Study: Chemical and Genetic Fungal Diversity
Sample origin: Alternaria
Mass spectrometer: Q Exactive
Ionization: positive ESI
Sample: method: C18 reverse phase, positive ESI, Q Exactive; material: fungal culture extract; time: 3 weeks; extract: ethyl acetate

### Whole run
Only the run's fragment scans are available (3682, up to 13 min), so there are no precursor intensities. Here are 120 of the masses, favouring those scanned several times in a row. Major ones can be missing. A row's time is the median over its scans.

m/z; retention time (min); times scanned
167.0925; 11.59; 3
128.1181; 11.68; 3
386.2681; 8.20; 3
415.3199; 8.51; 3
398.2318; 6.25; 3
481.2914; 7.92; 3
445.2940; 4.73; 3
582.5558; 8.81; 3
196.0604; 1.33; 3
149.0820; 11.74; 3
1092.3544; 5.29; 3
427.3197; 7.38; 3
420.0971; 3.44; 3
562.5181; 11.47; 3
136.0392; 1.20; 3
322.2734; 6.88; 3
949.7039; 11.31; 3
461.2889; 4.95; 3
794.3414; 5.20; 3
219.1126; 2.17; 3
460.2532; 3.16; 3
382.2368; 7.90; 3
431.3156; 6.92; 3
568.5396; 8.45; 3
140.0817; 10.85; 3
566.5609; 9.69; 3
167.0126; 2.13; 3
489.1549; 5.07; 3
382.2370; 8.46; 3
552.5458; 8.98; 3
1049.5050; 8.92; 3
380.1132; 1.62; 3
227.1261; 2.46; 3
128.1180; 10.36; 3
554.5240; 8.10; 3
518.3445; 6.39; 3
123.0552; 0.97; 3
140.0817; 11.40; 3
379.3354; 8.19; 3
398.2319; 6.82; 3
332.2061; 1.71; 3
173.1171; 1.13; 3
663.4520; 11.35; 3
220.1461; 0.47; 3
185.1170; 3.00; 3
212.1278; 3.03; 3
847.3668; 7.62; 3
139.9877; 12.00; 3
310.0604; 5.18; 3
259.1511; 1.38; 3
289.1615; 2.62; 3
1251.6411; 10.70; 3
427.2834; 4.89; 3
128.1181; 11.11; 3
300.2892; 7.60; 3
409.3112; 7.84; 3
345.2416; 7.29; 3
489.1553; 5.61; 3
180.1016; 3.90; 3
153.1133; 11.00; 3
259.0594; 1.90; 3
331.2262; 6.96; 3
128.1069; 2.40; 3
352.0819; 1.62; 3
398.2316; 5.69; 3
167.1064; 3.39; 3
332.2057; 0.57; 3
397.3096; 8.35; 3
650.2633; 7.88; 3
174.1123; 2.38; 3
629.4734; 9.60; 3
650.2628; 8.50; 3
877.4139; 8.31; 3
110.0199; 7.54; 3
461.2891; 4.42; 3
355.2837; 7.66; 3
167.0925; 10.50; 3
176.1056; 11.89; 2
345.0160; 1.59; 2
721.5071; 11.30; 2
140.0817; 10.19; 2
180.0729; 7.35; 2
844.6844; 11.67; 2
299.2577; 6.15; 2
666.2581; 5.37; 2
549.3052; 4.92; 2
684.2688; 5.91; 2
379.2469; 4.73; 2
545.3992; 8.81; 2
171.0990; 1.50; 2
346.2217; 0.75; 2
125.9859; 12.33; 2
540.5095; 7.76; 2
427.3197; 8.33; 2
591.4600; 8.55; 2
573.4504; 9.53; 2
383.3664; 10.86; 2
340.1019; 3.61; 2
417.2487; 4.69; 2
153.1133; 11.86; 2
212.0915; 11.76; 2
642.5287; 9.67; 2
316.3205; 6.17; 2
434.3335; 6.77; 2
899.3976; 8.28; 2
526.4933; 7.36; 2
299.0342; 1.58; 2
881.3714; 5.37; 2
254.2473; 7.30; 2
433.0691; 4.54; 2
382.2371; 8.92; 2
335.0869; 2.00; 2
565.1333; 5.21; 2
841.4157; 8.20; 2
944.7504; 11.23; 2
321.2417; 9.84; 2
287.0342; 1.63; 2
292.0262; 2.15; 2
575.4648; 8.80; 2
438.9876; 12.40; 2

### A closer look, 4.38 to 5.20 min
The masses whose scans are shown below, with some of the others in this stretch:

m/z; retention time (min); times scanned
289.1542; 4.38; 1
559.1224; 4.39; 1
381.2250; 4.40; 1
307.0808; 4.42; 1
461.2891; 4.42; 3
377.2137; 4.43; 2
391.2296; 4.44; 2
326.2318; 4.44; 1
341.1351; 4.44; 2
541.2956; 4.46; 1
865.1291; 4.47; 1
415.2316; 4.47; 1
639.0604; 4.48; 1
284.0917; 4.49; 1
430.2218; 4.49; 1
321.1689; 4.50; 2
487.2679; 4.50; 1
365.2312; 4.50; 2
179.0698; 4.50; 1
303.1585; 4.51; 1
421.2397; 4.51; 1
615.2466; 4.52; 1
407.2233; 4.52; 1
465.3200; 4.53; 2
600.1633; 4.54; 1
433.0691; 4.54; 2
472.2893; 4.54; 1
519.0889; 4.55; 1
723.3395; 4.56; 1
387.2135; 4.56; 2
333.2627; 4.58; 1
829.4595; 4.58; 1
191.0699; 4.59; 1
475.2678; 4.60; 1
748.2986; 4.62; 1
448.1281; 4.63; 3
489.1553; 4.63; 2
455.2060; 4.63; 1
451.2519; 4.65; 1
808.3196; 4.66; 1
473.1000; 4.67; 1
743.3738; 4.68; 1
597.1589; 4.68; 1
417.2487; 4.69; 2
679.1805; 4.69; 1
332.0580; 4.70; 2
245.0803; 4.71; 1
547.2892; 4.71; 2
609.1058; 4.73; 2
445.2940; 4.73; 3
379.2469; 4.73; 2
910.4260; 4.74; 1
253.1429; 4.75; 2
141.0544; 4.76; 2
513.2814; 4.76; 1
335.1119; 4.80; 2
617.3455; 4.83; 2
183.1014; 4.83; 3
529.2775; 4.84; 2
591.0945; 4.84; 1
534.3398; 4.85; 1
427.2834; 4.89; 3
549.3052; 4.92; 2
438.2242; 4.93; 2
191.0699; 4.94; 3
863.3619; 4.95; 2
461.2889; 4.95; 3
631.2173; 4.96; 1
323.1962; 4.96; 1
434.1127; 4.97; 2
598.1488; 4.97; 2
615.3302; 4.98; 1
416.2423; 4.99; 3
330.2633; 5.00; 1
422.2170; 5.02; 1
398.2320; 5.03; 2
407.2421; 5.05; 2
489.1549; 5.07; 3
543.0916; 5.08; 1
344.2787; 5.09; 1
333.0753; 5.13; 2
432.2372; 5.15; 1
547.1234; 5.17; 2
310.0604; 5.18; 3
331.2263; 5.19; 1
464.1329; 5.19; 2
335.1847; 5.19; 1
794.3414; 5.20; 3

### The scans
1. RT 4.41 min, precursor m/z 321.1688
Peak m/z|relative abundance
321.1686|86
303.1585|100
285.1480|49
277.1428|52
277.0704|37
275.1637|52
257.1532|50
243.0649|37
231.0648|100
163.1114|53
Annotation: Likely formula C18H24O5 ([M+H]+, ion C18H25O5+).
Peak formulas, by exact mass: 163.1114 = C11H15O+; 257.1532 = C17H21O2+; 275.1637 = C17H23O3+; 277.1428 = C16H21O4+; 285.1480 = C18H21O3+; 303.1585 = C18H23O4+; 321.1686 = C18H25O5+ precursor

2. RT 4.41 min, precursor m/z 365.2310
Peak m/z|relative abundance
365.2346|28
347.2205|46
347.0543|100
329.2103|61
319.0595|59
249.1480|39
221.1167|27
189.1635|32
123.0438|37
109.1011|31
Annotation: Likely formula C21H32O5 ([M+H]+, ion C21H33O5+).
Peak formulas, by exact mass: 109.1011 = C8H13+; 123.0438 = C7H7O2+; 189.1635 = C14H21+; 221.1167 = C13H17O3+; 249.1480 = C15H21O3+; 329.2103 = C21H29O3+; 347.2205 = C21H31O4+; 365.2346 = C21H33O5+ precursor

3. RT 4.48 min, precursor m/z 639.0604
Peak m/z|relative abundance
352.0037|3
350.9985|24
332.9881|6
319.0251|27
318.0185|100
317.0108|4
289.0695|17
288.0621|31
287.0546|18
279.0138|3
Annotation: Ranked ion formulas (unconfirmed): C24H24NaO17S+, score 0.36.

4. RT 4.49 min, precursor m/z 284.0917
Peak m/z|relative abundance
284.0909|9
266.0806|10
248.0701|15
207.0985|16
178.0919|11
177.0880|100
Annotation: Best ion formula, uncertain: C16H14NO4+. This scan alone may not settle the call. Much of the strong signal is not assigned to this ion.

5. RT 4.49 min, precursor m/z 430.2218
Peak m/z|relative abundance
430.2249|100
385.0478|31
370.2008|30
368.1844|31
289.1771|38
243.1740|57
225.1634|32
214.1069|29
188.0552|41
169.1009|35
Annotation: Precursor loses C2H4O2 to 370.2008. Low-mass fragments fit 169.1009 C13H13+.

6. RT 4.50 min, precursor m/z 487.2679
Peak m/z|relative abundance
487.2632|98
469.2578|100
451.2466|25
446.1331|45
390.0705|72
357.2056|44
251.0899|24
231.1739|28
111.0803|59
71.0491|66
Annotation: Precursor loses H2O to 469.2578, 2 H2O to 451.2466. Low-mass fragments fit 111.0803 C7H11O+, 71.0491 C4H7O+.

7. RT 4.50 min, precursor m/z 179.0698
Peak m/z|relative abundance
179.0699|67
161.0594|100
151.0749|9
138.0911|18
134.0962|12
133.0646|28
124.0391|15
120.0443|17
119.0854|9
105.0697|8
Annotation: Likely formula C10H10O3 ([M+H]+, ion C10H11O3+). This scan alone may not settle the call.
Peak formulas, by exact mass: 105.0697 = C8H9+; 133.0646 = C9H9O+; 151.0749 = C9H11O2+; 161.0594 = C10H9O2+; 179.0699 = C10H11O3+ precursor

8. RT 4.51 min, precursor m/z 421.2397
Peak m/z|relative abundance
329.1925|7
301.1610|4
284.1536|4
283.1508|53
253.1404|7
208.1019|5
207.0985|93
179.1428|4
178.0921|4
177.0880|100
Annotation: [M+H]+ of C16H32N6O7, probably COCOCN(COC)c1nc(N(COC)COC)nc(N(COC)COC)n1. Likely class: Organonitrogen compounds.
Peak formulas, by exact mass: 177.0880 = C7H9N6+; 179.1428 = C12H19O+; 207.0985 = C8H11N6O+; 301.1610 = C11H21N6O4+; 329.1925 = C13H25N6O4+
Candidates for C16H32N6O7 [M+H]+, with the chance of each: COCOCN(COC)c1nc(N(COC)COC)nc(N(COC)COC)n1 0.76; none of these 0.24

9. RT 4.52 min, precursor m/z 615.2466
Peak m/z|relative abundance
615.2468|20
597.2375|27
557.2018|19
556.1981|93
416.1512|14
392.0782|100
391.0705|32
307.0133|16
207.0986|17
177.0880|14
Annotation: Precursor loses H2O to 597.2375.

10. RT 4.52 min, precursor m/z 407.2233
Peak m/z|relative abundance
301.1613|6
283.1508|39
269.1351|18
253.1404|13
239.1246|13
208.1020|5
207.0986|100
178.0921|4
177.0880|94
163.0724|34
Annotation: Likely formula C15H30N6O7 ([M+H]+, ion C15H31N6O7+).
Peak formulas, by exact mass: 163.0724 = C6H7N6+; 177.0880 = C7H9N6+; 207.0986 = C8H11N6O+; 301.1613 = C11H21N6O4+
Candidates for C15H30N6O7 [M+H]+, with the chance of each: COCOCN(COC)c1nc(N(CO)COC)nc(N(COC)COC)n1 0.49; none of these 0.51

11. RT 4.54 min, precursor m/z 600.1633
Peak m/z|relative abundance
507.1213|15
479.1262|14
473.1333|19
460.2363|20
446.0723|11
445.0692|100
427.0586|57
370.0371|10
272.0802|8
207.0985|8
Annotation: Ranked ion formulas (unconfirmed): C24H36NNaO11PS+, score 0.11.

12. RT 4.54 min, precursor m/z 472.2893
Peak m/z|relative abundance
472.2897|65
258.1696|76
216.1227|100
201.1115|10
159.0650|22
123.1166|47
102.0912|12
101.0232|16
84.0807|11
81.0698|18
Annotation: Best ion formula, uncertain: C24H42NO8+. This scan alone may not settle the call.
Peak formulas, by exact mass: 81.0698 = C6H9+; 84.0807 = C5H10N+; 101.0232 = C4H5O3+; 102.0912 = C5H12NO+; 123.1166 = C9H15+; 159.0650 = C7H11O4+; 201.1115 = C10H17O4+; 216.1227 = C10H18NO4+; 258.1696 = C13H24NO4+; 472.2897 = C24H42NO8+ precursor

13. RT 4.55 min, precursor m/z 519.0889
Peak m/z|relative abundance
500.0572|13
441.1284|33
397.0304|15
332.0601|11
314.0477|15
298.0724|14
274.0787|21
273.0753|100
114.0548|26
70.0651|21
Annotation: Low-mass fragments fit 114.0548 C5H8NO2+, 70.0651 C4H8N+.

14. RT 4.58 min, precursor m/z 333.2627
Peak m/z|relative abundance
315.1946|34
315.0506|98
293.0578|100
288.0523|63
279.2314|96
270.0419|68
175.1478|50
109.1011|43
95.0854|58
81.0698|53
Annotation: Ion formula C18H37O5+; adduct and structure open. This scan alone may not settle the call.
Peak formulas, by exact mass: 81.0698 = C6H9+; 95.0854 = C7H11+; 109.1011 = C8H13+; 175.1478 = C13H19+; 279.2314 = C18H31O2+
Candidates for C18H36O5 [M+H]+, with the chance of each: Isophloionolic acid, O=C(O)CCCCCCCC(O)C(O)CCCCCCCCO 0.11; 9,10,13-trihydroxystearic acid, CCCCCC(O)CCC(O)C(O)CCCCCCCC(=O)O 0.03; none of these 0.86

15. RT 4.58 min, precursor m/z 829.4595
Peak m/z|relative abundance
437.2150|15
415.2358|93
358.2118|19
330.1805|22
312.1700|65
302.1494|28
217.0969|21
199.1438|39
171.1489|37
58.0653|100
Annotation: Best ion formula, uncertain: C44H61N8O8+.
Peak formulas, by exact mass: 58.0653 = C3H8N+; 171.1489 = C9H19N2O+; 199.1438 = C10H19N2O2+; 217.0969 = C12H13N2O2+; 302.1494 = C16H20N3O3+; 312.1700 = C18H22N3O2+; 330.1805 = C18H24N3O3+; 358.2118 = C20H28N3O3+

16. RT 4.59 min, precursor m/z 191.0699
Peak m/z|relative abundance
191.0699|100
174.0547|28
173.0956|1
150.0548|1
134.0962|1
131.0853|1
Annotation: Ion formula C11H11O3+; adduct and structure open. This scan alone may not settle the call.

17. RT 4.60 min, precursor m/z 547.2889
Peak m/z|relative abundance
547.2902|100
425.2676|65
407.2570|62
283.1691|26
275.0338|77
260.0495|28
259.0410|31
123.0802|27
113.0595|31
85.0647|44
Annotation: Likely formula C30H42O9 ([M+H]+, ion C30H43O9+). This scan alone may not settle the call.
Peak formulas, by exact mass: 85.0647 = C5H9O+; 113.0595 = C6H9O2+; 123.0802 = C8H11O+; 283.1691 = C19H23O2+; 407.2570 = C27H35O3+; 425.2676 = C27H37O4+; 547.2902 = C30H43O9+ precursor

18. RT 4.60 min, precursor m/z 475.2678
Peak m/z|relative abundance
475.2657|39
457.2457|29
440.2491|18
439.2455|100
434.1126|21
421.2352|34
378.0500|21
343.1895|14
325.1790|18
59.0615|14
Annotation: Ion formula C27H39O7+; adduct and structure open.

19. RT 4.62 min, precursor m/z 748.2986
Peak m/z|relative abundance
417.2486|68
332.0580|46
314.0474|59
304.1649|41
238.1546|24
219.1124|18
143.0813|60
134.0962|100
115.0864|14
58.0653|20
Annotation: Low-mass fragments fit 143.0813 C6H11N2O2+, 134.0962 C9H12N+, 115.0864 C5H11N2O+, 58.0653 C3H8N+.

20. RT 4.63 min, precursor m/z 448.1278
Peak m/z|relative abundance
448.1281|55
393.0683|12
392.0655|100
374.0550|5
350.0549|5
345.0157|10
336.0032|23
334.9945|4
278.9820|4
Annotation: Likely metal adduct ion.

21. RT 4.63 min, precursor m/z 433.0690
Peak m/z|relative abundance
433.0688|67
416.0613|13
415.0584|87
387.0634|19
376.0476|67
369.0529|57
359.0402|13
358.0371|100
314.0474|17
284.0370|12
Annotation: Likely formula C19H16N2O8S ([M+H]+, ion C19H17N2O8S+). This scan alone may not settle the call.
Peak formulas, by exact mass: 284.0370 = C15H10NO3S+; 314.0474 = C16H12NO4S+; 358.0371 = C17H12NO6S+; 369.0529 = C18H13N2O5S+; 376.0476 = C17H14NO7S+; 387.0634 = C18H15N2O6S+; 415.0584 = C19H15N2O7S+; 433.0688 = C19H17N2O8S+ precursor

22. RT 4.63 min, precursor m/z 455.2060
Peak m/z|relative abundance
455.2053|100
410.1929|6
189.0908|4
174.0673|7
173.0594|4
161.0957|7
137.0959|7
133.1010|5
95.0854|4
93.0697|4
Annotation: Likely formula C26H30O7 ([M+H]+, ion C26H31O7+). This scan alone may not settle the call.
Peak formulas, by exact mass: 93.0697 = C7H9+; 95.0854 = C7H11+; 133.1010 = C10H13+; 137.0959 = C9H13O+; 161.0957 = C11H13O+; 173.0594 = C11H9O2+; 174.0673 = C11H10O2+•; 189.0908 = C12H13O2+; 455.2053 = C26H31O7+ precursor

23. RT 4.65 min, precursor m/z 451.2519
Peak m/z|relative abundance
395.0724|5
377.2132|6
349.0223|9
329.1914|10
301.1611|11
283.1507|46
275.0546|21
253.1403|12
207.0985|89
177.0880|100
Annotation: Best ion formula, uncertain: C20H36N4NaO6+. This ion alone may not settle the call.
Peak formulas, by exact mass: 177.0880 = C9H14NaO2+; 207.0985 = C10H16NaO3+; 253.1403 = C12H22NaO4+; 283.1507 = C13H24NaO5+; 301.1611 = C13H26NaO6+

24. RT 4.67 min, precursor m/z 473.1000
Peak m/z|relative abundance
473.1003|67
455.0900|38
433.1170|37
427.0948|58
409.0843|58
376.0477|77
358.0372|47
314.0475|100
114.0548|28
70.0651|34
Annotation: Likely formula C22H20N2O8S ([M+H]+, ion C22H21N2O8S+).
Peak formulas, by exact mass: 70.0651 = C4H8N+; 114.0548 = C5H8NO2+; 314.0475 = C16H12NO4S+; 358.0372 = C17H12NO6S+; 376.0477 = C17H14NO7S+; 409.0843 = C21H17N2O5S+; 427.0948 = C21H19N2O6S+; 455.0900 = C22H19N2O7S+; 473.1003 = C22H21N2O8S+ precursor

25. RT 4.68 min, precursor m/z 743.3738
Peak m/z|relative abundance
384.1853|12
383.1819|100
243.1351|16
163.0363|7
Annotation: Best ion formula, uncertain: C42H56NaO10+. Likely class: Naphthopyrans.
Peak formulas, by exact mass: 163.0363 = C7H8NaO3+; 243.1351 = C14H20NaO2+; 383.1819 = C21H28NaO5+

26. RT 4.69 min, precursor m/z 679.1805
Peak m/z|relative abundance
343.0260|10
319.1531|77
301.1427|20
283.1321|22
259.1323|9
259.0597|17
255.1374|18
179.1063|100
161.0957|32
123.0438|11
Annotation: Low-mass fragments fit 123.0438 C7H7O2+. Ranked ion formulas (unconfirmed): C26H35N2O19+, score 0.08.

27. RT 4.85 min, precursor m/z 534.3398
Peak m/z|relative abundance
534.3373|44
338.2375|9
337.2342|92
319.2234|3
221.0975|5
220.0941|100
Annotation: Likely formula C28H49NO7 ([M+Na]+, ion C28H49NNaO7+).
Peak formulas, by exact mass: 220.0941 = C10H15NNaO3+; 337.2342 = C18H34NaO4+; 534.3373 = C28H49NNaO7+ precursor

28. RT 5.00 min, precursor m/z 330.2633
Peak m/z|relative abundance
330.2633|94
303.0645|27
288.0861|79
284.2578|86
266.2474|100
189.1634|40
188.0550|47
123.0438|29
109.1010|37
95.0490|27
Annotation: Likely formula C18H35NO4 ([M+H]+, ion C18H36NO4+).
Peak formulas, by exact mass: 95.0490 = C6H7O+; 109.1010 = C8H13+; 123.0438 = C7H7O2+; 266.2474 = C17H32NO+; 284.2578 = C17H34NO2+; 330.2633 = C18H36NO4+ precursor

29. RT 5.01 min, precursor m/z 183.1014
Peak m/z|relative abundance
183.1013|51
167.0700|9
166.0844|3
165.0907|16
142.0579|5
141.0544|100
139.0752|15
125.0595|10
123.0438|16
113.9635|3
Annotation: Likely formula C10H14O3 ([M+H]+, ion C10H15O3+).
Peak formulas, by exact mass: 123.0438 = C7H7O2+; 125.0595 = C7H9O2+; 139.0752 = C8H11O2+; 141.0544 = C7H9O3+; 165.0907 = C10H13O2+; 167.0700 = C9H11O3+; 183.1013 = C10H15O3+ precursor

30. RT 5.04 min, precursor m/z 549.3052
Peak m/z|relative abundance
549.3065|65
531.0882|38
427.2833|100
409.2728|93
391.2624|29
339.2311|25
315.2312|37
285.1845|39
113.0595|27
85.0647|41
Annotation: Best ion formula, uncertain: C30H45O9+.
Peak formulas, by exact mass: 85.0647 = C5H9O+; 113.0595 = C6H9O2+; 285.1845 = C19H25O2+; 315.2312 = C21H31O2+; 339.2311 = C23H31O2+; 391.2624 = C27H35O2+; 409.2728 = C27H37O3+; 427.2833 = C27H39O4+; 549.3065 = C30H45O9+ precursor

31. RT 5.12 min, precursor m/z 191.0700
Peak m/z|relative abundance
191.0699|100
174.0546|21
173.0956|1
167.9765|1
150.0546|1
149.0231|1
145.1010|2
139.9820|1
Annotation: Best ion formula, uncertain: C11H11O3+. This scan alone may not settle the call.

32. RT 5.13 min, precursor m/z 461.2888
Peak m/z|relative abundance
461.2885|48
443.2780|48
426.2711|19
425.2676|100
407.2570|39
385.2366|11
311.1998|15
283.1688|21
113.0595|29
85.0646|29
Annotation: Ion formula C27H41O6+; adduct and structure open. Likely class: Steroids and steroid derivatives.
Peak formulas, by exact mass: 85.0646 = C5H9O+; 113.0595 = C6H9O2+; 283.1688 = C19H23O2+; 311.1998 = C21H27O2+; 385.2366 = C24H33O4+; 407.2570 = C27H35O3+; 425.2676 = C27H37O4+; 443.2780 = C27H39O5+; 461.2885 = C27H41O6+ precursor

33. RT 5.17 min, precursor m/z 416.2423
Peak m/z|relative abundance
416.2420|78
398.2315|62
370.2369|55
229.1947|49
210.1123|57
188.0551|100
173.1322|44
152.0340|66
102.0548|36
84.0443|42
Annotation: Likely formula C24H33NO5 ([M+H]+, ion C24H34NO5+).
Peak formulas, by exact mass: 84.0443 = C4H6NO+; 102.0548 = C4H8NO2+; 152.0340 = C7H6NO3+; 173.1322 = C13H17+; 188.0551 = C7H10NO5+; 210.1123 = C11H16NO3+; 229.1947 = C17H25+; 370.2369 = C23H32NO3+; 398.2315 = C24H32NO4+; 416.2420 = C24H34NO5+ precursor

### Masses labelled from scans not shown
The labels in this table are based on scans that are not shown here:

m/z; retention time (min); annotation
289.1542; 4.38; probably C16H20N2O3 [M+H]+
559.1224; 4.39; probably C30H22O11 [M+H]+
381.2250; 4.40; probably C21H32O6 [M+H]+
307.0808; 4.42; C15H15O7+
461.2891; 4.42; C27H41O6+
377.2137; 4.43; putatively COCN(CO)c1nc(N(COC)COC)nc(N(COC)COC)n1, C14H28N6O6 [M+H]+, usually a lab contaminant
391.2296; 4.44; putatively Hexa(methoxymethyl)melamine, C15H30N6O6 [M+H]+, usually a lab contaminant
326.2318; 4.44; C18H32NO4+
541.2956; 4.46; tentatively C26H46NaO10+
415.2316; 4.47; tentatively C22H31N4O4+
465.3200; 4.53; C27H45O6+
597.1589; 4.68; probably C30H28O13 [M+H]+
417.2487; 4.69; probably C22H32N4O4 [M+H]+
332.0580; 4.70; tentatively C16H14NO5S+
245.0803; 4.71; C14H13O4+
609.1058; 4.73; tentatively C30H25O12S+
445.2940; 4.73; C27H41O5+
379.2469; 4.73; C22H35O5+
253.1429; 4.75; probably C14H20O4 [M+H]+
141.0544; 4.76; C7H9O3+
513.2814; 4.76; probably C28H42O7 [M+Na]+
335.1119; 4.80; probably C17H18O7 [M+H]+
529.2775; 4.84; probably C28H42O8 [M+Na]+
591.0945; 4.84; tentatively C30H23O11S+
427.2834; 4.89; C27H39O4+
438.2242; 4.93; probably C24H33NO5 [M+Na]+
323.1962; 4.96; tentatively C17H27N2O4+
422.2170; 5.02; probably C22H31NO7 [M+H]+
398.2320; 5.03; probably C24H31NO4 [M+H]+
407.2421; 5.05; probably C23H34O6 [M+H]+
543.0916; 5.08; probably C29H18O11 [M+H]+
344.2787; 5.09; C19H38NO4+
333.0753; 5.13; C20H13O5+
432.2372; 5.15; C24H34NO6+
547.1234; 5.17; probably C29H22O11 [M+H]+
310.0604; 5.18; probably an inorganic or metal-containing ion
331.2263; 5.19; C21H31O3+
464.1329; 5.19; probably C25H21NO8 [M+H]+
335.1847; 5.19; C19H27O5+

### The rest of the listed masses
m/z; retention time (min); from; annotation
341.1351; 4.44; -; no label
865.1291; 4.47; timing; probably [2M+H]+ of the molecule that gives 433.0691 (C19H16N2O8S)
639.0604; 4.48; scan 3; no label
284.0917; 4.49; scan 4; tentatively C16H14NO4+ (the spectrum may be mixed)
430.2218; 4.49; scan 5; no label
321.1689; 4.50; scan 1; probably C18H24O5 [M+H]+
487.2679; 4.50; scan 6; no label
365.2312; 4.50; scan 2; probably C21H32O5 [M+H]+
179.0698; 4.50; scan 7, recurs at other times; probably C10H10O3 [M+H]+ (perhaps background, or a peak's tail)
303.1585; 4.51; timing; probably [M+H-H2O]+ of the molecule that gives 321.1689 (C18H24O5)
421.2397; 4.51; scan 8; likely COCOCN(COC)c1nc(N(COC)COC)nc(N(COC)COC)n1, C16H32N6O7 [M+H]+, usually a lab contaminant
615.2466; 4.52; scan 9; no label
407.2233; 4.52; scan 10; probably C15H30N6O7 [M+H]+
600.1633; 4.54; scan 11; no label
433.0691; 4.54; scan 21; probably C19H16N2O8S [M+H]+
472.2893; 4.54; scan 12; tentatively C24H42NO8+
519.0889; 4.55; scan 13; no label
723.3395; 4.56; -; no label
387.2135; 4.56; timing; probably [M+Na]+ of the molecule that gives 365.2312 (C21H32O5)
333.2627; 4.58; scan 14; probably C18H37O5+
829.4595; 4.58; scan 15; tentatively C44H61N8O8+
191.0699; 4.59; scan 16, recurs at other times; probably C11H11O3+ (perhaps background, or a peak's tail)
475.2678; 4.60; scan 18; probably C27H39O7+
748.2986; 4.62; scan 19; no label
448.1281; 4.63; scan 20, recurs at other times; probably a metal adduct ion (perhaps background, or a peak's tail)
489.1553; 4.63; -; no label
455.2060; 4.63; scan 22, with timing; probably C26H30O7 [M+H]+, though it may just be [M+K]+ of the molecule that gives 417.2487 (C22H32N4O4)
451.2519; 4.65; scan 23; tentatively C20H36N4NaO6+
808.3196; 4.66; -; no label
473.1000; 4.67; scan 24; probably C22H20N2O8S [M+H]+
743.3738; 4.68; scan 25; tentatively C42H56NaO10+
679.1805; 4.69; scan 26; no label
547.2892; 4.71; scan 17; probably C30H42O9 [M+H]+
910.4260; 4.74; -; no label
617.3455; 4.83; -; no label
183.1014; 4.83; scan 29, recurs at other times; probably C10H14O3 [M+H]+ (perhaps background, or a peak's tail)
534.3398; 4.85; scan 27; probably C28H49NO7 [M+Na]+
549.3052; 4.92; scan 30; tentatively C30H45O9+
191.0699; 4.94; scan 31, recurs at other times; tentatively C11H11O3+ (perhaps background, or a peak's tail)
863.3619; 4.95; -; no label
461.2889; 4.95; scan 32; C27H41O6+
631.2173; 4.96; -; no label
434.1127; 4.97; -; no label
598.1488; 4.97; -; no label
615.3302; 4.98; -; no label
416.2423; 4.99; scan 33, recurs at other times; probably C24H33NO5 [M+H]+ (perhaps background, or a peak's tail)
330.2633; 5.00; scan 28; probably C18H35NO4 [M+H]+
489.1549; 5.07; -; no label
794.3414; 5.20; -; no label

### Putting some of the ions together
- At 4.50 min, 2 masses probably come from one molecule, C18H24O5: 321.1689 [M+H]+ and 303.1585 [M+H-H2O]+.
- At 4.50 min, 2 masses probably come from one molecule, C21H32O5: 365.2312 [M+H]+ and 387.2135 [M+Na]+.
- At 4.54 min, 2 masses probably come from one molecule, C19H16N2O8S: 433.0691 [M+H]+ and 865.1291 [2M+H]+.